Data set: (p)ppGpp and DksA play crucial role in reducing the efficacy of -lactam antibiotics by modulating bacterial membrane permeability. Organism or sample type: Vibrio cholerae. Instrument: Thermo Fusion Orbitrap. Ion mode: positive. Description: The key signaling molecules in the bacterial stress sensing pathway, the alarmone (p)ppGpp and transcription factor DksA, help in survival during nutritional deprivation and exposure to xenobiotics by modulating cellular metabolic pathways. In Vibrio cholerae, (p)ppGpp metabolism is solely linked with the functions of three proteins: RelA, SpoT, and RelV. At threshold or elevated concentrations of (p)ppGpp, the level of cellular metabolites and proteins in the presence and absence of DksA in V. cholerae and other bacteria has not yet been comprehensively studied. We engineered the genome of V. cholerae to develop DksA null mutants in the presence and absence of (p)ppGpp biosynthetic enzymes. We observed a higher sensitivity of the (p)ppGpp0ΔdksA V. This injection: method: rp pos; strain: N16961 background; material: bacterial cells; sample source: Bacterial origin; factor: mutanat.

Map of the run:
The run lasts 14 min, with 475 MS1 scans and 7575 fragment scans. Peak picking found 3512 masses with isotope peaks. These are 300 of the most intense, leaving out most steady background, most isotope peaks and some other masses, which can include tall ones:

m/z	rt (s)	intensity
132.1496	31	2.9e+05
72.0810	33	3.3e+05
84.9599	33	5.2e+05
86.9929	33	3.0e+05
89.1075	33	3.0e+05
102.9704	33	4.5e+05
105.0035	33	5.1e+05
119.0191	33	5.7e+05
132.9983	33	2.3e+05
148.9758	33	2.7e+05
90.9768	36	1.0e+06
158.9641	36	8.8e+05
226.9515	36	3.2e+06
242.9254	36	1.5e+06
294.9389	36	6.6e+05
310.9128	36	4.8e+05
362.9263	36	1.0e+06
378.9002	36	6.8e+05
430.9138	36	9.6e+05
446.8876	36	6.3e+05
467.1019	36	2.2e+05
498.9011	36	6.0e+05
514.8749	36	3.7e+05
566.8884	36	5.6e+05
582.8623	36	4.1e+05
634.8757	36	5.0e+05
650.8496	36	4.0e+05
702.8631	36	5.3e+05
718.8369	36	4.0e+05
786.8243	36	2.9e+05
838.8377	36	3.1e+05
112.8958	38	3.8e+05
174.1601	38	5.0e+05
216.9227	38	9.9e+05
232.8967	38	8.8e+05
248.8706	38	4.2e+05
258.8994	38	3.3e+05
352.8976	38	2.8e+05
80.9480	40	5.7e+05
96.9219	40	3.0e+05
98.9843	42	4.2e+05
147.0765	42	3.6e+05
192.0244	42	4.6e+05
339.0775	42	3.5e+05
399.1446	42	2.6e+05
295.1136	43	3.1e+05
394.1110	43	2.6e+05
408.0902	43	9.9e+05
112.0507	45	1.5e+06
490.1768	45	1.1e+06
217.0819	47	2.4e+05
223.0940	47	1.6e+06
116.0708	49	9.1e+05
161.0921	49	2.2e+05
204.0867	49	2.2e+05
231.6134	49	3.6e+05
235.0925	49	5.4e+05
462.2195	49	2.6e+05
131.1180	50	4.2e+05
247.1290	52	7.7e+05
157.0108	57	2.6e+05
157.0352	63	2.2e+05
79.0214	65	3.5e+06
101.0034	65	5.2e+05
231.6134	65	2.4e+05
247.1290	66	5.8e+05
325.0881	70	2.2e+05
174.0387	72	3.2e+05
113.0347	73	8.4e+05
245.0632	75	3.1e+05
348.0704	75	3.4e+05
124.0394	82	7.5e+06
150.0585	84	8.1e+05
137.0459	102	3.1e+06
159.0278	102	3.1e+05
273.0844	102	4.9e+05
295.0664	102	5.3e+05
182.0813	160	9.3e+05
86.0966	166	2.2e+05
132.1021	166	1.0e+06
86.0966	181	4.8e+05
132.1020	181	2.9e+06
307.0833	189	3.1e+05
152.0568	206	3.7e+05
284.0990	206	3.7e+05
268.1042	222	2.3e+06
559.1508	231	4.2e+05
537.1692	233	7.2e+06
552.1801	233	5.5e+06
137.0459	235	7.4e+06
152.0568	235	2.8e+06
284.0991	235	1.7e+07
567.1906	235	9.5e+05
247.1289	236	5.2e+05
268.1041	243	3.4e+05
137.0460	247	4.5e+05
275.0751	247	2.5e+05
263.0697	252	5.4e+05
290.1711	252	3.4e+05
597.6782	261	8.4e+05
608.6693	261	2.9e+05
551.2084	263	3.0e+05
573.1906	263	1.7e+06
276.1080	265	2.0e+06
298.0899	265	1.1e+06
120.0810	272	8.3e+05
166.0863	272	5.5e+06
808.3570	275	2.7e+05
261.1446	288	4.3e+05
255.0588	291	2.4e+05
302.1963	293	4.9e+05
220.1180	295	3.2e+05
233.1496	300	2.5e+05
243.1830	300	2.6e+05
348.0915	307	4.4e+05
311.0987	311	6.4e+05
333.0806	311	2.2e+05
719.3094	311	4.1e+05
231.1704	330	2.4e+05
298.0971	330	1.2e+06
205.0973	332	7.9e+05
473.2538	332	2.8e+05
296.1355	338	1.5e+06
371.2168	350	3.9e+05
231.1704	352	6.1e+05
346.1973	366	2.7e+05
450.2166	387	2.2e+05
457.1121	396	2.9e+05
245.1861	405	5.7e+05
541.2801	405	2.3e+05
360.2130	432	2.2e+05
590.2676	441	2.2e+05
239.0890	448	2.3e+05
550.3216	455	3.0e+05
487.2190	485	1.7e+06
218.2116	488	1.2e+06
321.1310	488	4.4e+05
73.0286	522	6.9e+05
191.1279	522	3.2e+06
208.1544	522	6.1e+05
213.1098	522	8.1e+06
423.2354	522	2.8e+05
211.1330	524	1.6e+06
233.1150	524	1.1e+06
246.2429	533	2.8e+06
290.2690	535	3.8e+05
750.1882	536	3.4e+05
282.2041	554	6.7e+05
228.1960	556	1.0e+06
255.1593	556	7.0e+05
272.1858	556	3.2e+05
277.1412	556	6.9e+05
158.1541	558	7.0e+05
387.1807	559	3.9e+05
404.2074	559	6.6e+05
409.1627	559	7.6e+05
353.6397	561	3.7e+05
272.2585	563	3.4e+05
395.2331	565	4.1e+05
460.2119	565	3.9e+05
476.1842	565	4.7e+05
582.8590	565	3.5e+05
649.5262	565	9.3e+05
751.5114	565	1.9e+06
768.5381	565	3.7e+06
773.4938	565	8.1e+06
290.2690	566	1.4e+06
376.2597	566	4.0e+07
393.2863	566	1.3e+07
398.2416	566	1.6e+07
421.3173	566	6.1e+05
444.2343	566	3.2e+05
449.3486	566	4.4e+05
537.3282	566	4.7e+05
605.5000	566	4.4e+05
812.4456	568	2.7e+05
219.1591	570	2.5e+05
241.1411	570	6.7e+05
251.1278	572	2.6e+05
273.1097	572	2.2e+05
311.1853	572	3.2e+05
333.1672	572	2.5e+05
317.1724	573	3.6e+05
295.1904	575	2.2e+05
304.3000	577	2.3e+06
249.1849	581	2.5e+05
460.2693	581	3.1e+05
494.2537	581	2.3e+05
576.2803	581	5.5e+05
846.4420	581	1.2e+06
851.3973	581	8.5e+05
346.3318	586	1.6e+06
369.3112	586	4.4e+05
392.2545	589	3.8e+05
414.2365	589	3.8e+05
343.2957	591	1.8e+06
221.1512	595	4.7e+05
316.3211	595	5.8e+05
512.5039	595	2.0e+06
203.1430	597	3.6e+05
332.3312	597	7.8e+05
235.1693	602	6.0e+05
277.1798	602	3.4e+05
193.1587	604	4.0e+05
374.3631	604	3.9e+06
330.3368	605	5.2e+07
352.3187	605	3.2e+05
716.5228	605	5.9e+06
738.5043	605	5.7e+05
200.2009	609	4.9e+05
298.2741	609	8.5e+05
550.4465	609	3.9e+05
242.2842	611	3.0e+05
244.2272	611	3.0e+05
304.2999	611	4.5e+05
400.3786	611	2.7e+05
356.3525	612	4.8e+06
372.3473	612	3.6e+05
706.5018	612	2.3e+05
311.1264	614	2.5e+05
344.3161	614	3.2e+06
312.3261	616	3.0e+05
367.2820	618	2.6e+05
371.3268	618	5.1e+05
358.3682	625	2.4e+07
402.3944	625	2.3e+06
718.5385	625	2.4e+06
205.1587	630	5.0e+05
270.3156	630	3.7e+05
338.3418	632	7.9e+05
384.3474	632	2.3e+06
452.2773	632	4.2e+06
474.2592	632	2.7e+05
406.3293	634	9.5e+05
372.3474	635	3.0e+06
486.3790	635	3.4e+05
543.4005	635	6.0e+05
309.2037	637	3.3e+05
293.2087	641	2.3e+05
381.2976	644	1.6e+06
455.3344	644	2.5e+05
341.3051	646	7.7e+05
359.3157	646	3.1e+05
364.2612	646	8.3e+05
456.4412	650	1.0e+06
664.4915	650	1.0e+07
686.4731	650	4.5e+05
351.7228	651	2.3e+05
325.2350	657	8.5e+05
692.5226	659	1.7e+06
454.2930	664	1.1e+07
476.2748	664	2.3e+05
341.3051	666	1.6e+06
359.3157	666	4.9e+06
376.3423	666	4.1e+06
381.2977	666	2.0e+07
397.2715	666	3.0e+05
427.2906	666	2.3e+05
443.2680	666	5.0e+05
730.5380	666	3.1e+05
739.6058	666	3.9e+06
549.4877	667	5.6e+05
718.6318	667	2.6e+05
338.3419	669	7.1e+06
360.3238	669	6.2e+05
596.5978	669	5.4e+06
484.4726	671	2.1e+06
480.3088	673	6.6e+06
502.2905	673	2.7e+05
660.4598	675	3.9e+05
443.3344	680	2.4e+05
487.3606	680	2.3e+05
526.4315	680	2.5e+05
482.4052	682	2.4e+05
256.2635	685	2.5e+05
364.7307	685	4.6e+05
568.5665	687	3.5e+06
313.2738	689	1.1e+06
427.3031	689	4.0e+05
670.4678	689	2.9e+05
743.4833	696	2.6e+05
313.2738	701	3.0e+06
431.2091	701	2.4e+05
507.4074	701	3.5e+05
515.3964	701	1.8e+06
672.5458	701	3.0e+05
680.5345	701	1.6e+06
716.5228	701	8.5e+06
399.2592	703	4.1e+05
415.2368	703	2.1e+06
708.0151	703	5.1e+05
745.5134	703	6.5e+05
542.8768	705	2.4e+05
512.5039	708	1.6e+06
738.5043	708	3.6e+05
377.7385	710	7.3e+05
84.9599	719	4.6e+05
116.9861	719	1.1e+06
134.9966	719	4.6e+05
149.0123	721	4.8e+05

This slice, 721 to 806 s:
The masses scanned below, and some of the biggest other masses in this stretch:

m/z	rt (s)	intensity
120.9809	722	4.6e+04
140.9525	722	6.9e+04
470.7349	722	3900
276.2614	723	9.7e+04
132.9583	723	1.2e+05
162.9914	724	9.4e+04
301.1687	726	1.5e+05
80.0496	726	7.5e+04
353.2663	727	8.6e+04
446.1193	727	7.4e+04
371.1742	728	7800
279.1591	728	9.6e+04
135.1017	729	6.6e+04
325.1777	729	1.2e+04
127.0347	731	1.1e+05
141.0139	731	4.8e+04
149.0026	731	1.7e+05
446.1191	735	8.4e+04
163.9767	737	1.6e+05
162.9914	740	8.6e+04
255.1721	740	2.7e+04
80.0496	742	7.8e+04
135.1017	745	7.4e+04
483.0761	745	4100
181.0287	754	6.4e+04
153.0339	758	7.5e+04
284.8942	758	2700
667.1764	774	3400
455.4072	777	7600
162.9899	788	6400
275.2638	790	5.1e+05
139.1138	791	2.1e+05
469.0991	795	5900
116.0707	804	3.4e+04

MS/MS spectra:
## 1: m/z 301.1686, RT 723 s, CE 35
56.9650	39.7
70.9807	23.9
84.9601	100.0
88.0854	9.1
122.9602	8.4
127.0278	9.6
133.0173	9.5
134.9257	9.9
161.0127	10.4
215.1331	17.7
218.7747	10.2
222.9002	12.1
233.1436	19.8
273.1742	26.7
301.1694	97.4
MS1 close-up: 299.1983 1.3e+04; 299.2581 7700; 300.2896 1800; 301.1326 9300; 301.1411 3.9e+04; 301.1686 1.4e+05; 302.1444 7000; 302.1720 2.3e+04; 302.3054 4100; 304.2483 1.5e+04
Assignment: Reads as calcium adduct ion (CaC14H29O4+). Confidence 0.53.

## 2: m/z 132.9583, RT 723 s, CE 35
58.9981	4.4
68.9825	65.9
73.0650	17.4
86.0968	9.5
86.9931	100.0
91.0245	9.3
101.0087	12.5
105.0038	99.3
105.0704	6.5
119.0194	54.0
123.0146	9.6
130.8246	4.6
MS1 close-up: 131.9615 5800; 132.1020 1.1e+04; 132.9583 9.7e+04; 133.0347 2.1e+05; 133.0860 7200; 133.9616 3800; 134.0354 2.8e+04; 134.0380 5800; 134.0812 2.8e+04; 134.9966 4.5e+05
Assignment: Formula: undetermined. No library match. The spectrum may be mixed.

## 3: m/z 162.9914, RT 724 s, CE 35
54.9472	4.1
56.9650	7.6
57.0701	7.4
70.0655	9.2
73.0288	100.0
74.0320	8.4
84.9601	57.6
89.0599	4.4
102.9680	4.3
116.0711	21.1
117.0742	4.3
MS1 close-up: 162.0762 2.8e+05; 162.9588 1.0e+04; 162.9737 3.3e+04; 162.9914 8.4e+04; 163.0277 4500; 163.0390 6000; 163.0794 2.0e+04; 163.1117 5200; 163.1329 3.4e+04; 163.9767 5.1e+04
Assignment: Formula: undetermined. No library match. The spectrum may be mixed.

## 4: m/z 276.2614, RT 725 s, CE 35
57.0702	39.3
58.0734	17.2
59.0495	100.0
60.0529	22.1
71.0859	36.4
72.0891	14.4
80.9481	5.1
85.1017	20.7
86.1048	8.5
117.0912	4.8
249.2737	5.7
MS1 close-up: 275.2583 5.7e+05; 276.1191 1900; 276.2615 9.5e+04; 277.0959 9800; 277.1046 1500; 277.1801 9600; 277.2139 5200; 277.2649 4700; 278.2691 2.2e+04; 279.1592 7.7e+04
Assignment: Ion C16H35O3+, likely [M+H]+ of C16H34O3; structure open. What was isolated is the M+1 isotope of that ion. Confidence 0.92.

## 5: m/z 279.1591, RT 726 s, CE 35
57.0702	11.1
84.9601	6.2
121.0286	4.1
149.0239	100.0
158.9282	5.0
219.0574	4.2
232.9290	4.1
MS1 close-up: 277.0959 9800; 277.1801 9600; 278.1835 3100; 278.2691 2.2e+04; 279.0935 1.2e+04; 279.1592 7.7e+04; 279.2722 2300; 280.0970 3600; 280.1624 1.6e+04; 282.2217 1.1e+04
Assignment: Likely Dibutyl phthalate, CCCCOC(=O)c1ccccc1C(=O)OCCCC or a close isomer (C16H22O4, [M+H]+). Confidence 0.81. Class: Benzene and substituted derivatives.

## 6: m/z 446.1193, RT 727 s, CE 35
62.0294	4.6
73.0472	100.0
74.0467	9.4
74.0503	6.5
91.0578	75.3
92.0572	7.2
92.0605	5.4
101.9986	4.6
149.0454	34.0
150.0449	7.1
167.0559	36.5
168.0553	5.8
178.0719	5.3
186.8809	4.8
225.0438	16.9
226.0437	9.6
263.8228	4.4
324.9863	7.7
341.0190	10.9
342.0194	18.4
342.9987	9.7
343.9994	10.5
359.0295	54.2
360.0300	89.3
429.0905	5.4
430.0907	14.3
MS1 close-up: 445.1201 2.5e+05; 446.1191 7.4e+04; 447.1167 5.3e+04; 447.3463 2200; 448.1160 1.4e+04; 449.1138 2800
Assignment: Reads as siloxane background ion. Confidence 0.95.

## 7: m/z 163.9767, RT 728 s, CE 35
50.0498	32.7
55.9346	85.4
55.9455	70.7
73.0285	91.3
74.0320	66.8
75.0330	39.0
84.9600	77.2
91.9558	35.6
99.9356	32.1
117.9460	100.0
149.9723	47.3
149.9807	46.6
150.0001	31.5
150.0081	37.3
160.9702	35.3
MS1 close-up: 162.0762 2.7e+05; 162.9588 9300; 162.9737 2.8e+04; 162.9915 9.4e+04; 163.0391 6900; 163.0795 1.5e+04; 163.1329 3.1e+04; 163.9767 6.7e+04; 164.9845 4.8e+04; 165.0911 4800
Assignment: Reads as inorganic or metal-containing ion. Confidence 0.65.

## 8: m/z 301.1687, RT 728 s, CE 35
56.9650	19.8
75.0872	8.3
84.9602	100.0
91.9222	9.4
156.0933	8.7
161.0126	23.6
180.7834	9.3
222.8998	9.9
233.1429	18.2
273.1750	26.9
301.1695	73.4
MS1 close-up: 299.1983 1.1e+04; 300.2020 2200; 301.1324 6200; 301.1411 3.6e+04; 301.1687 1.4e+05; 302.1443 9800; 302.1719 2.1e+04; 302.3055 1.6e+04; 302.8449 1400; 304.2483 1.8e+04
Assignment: Reads as calcium adduct ion (CaC14H29O4+). Confidence 0.53.

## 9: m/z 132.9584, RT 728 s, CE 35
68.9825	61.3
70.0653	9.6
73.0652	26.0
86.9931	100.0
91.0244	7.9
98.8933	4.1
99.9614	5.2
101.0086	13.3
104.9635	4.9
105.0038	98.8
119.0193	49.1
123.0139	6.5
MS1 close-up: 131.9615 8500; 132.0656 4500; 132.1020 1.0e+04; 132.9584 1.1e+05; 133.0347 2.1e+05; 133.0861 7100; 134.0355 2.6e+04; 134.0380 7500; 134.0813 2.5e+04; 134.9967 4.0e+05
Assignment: Formula: undetermined. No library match. The spectrum may be mixed.

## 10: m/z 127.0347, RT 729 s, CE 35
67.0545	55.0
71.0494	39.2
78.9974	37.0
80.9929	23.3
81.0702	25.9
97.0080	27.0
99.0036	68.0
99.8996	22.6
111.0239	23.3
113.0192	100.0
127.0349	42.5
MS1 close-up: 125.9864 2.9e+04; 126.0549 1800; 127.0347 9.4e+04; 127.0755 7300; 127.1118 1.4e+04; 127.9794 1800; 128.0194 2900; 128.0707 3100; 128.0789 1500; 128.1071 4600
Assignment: Mass differences fit C2H4 to 99.0036, C2H6O to 80.9929. Fragments with one fitting formula: 67.0545 C5H7+. Formula: undetermined. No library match.

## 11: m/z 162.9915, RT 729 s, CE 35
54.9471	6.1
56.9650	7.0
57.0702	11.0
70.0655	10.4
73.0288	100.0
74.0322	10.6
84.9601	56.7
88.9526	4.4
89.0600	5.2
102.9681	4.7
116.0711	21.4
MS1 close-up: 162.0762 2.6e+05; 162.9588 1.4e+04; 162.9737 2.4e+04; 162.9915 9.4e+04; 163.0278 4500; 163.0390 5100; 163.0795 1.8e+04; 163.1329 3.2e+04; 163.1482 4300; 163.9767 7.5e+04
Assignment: Formula: undetermined. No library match. The spectrum may be mixed.

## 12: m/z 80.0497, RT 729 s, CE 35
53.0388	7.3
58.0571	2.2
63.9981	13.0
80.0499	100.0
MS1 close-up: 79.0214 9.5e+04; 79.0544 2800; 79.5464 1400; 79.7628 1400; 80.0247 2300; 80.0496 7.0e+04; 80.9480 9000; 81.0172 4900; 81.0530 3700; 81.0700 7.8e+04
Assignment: Mass differences fit HCN to 53.0388. Ion formula probably C5H6N+.

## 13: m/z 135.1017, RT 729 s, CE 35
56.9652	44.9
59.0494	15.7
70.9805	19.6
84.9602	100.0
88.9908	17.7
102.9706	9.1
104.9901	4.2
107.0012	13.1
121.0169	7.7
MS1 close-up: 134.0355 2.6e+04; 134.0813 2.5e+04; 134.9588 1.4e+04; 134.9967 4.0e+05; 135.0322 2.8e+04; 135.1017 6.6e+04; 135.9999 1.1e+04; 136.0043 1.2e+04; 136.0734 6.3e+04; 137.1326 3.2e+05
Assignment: Ion formula probably C6H15O3+. Some main peaks are unassigned, so the spectrum may be mixed. The spectrum may be mixed.

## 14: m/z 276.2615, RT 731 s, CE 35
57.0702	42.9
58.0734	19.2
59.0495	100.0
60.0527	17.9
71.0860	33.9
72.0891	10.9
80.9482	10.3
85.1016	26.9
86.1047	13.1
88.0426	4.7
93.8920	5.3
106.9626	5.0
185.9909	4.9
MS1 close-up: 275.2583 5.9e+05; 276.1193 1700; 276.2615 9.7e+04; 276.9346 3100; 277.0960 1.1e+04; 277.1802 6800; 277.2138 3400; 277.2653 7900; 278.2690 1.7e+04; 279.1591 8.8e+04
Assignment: Ion C16H35O3+, likely [M+H]+ of C16H34O3; structure open. What was isolated is the M+1 isotope of that ion. Confidence 0.92.

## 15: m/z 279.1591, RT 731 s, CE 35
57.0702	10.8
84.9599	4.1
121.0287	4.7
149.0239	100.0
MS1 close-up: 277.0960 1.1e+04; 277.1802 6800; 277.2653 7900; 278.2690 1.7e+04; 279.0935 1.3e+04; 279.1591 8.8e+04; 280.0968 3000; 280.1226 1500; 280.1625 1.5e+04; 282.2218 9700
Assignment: Likely Dibutyl phthalate, CCCCOC(=O)c1ccccc1C(=O)OCCCC or a close isomer (C16H22O4, [M+H]+). Confidence 0.81. Class: Benzene and substituted derivatives.

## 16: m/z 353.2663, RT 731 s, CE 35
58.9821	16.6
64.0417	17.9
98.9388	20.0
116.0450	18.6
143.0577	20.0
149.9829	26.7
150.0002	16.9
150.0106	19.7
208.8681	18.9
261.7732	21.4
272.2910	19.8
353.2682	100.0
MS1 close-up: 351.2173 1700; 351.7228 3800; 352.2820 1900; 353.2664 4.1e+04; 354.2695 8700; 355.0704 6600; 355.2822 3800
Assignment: Ion formula C19H38NaO4+; adduct and structure open. Another ion of the same compound would help confirm this. Some main peaks are unassigned, so the spectrum may be mixed.

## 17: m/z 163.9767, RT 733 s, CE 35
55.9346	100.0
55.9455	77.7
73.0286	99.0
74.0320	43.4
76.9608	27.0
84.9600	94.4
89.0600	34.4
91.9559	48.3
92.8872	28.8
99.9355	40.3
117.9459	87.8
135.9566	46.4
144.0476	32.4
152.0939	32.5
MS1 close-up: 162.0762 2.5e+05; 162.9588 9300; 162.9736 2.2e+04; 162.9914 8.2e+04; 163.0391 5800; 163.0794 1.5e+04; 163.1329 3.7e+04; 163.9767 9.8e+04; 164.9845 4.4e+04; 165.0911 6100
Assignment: Reads as inorganic or metal-containing ion. A better scan would help confirm this. Confidence 0.78.

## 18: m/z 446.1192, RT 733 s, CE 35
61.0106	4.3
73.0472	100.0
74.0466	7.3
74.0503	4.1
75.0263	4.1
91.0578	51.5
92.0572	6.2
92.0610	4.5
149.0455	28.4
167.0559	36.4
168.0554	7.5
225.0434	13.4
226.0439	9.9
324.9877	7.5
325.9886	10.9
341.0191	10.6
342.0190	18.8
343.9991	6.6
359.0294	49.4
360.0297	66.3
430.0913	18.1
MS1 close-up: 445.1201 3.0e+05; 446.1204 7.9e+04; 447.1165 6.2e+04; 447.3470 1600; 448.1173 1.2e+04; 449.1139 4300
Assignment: Reads as siloxane background ion. Confidence 0.95.

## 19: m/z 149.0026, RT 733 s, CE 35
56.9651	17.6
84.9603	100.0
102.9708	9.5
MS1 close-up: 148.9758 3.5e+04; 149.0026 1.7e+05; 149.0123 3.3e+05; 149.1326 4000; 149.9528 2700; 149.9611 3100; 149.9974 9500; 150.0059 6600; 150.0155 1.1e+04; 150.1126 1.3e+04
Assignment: Reads as inorganic or metal-containing ion. Confidence 0.80. The spectrum may be mixed.

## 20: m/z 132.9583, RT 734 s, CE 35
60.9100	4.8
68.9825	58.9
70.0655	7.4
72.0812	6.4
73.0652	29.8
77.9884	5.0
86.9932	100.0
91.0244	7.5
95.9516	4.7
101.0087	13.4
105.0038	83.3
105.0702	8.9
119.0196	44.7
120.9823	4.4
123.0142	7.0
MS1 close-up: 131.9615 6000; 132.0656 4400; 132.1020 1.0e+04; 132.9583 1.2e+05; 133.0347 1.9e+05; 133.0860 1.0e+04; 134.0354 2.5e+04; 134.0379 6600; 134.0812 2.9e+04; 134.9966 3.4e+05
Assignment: Formula: undetermined. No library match. The spectrum may be mixed.

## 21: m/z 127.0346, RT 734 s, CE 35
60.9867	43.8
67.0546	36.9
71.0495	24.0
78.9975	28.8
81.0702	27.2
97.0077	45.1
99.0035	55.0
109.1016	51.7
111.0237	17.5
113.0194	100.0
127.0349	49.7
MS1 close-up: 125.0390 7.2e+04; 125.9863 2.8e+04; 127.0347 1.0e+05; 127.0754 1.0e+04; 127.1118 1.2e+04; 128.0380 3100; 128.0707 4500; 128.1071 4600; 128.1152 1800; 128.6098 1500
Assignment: Mass differences fit C2H4 to 99.0035. Fragments with one fitting formula: 67.0546 C5H7+. Formula: undetermined. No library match.

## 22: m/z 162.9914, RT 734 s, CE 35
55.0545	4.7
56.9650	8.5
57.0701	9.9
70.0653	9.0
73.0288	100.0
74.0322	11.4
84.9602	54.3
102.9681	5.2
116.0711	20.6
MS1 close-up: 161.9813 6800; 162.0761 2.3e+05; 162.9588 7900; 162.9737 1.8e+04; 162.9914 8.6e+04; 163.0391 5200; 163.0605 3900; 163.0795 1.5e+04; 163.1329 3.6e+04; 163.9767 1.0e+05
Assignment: Formula: undetermined. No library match. The spectrum may be mixed.

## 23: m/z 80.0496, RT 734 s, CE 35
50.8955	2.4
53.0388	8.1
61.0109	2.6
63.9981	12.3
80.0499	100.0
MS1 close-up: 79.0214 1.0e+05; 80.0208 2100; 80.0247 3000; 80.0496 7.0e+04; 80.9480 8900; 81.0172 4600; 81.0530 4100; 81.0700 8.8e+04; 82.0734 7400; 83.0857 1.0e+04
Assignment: Mass differences fit HCN to 53.0388. Ion formula probably C5H6N+.

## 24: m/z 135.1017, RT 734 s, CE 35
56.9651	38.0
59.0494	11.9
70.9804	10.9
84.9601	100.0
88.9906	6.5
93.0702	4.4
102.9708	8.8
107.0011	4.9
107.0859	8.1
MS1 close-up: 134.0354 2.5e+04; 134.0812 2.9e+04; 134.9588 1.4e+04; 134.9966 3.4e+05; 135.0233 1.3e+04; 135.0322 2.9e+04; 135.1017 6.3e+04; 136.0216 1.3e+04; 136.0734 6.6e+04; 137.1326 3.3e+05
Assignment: Ion formula probably C6H15O3+. Some main peaks are unassigned, so the spectrum may be mixed. The spectrum may be mixed.

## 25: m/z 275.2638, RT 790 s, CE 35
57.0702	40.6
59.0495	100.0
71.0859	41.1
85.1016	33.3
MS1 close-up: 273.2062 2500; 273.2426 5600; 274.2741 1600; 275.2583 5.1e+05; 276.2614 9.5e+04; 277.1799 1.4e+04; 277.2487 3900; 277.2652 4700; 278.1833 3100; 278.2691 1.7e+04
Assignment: Fragments with one fitting formula: 71.0859 C5H11+, 59.0495 C3H7O+, 57.0702 C4H9+. Formula: undetermined. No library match.

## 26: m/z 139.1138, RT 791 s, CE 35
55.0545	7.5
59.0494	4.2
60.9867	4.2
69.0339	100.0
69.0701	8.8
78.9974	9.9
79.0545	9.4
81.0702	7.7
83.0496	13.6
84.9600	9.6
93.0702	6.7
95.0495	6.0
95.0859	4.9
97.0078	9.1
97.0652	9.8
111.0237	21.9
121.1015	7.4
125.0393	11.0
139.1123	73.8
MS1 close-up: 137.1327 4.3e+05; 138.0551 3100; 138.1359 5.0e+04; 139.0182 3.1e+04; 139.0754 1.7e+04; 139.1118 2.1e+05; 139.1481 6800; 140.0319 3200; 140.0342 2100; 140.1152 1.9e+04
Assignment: Fragments with one fitting formula: 97.0652 C6H9O+, 83.0496 C5H7O+, 79.0545 C6H7+, 69.0701 C5H9+, 69.0339 C4H5O+. Formula: undetermined. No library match.

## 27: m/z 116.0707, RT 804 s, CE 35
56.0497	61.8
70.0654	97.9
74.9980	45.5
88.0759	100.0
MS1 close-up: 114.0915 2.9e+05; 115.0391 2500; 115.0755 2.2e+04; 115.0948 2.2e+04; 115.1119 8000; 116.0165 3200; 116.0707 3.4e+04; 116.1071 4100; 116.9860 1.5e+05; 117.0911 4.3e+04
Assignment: Mass differences fit CO to 88.0759, CH2O2 to 70.0654, C2H4O2 to 56.0497. Assigned ions: 88.0759 C4H10NO+, 70.0654 C4H8N+, 56.0497 C3H6N+. Ion C5H10NO2+, likely [M+H]+ of C5H9NO2; structure open. Confidence 0.75. Class: Carboxylic acids and derivatives.

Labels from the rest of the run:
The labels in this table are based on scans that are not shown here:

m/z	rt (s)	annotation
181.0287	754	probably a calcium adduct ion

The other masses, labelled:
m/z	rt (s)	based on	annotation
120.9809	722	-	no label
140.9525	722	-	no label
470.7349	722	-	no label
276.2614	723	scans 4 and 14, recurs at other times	perhaps an isotope peak of C16H35O3+ (perhaps background, or a peak's tail)
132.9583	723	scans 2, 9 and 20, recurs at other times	no label (perhaps background, or a peak's tail)
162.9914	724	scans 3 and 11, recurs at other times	no label (perhaps background, or a peak's tail)
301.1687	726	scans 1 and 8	probably a calcium adduct ion
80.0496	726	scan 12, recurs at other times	tentatively C5H6N+ (perhaps background, or a peak's tail)
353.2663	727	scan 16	probably C19H38NaO4+ (the spectrum may be mixed)
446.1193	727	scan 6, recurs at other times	probably a siloxane background ion (perhaps background, or a peak's tail)
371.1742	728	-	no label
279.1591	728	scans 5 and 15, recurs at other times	likely Dibutyl phthalate or an isomer, C16H22O4 [M+H]+, usually a lab contaminant (perhaps background, or a peak's tail)
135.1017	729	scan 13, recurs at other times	tentatively C6H15O3+ (the spectrum may be mixed) (perhaps background, or a peak's tail)
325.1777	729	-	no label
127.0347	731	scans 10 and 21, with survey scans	probably an isotope peak of 125.0390
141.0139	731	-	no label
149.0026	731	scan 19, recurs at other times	probably an inorganic or metal-containing ion (perhaps background, or a peak's tail)
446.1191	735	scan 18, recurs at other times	probably a siloxane background ion (perhaps background, or a peak's tail)
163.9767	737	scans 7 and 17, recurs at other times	probably an inorganic or metal-containing ion (perhaps background, or a peak's tail)
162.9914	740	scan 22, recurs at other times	no label (perhaps background, or a peak's tail)
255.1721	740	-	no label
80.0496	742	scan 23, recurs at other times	tentatively C5H6N+ (perhaps background, or a peak's tail)
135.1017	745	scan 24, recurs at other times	tentatively C6H15O3+ (the spectrum may be mixed) (perhaps background, or a peak's tail)
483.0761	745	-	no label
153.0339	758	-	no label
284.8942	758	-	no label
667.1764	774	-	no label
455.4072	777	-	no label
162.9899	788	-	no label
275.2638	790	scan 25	no label
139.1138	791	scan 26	no label
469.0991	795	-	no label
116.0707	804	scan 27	probably C5H9NO2 [M+H]+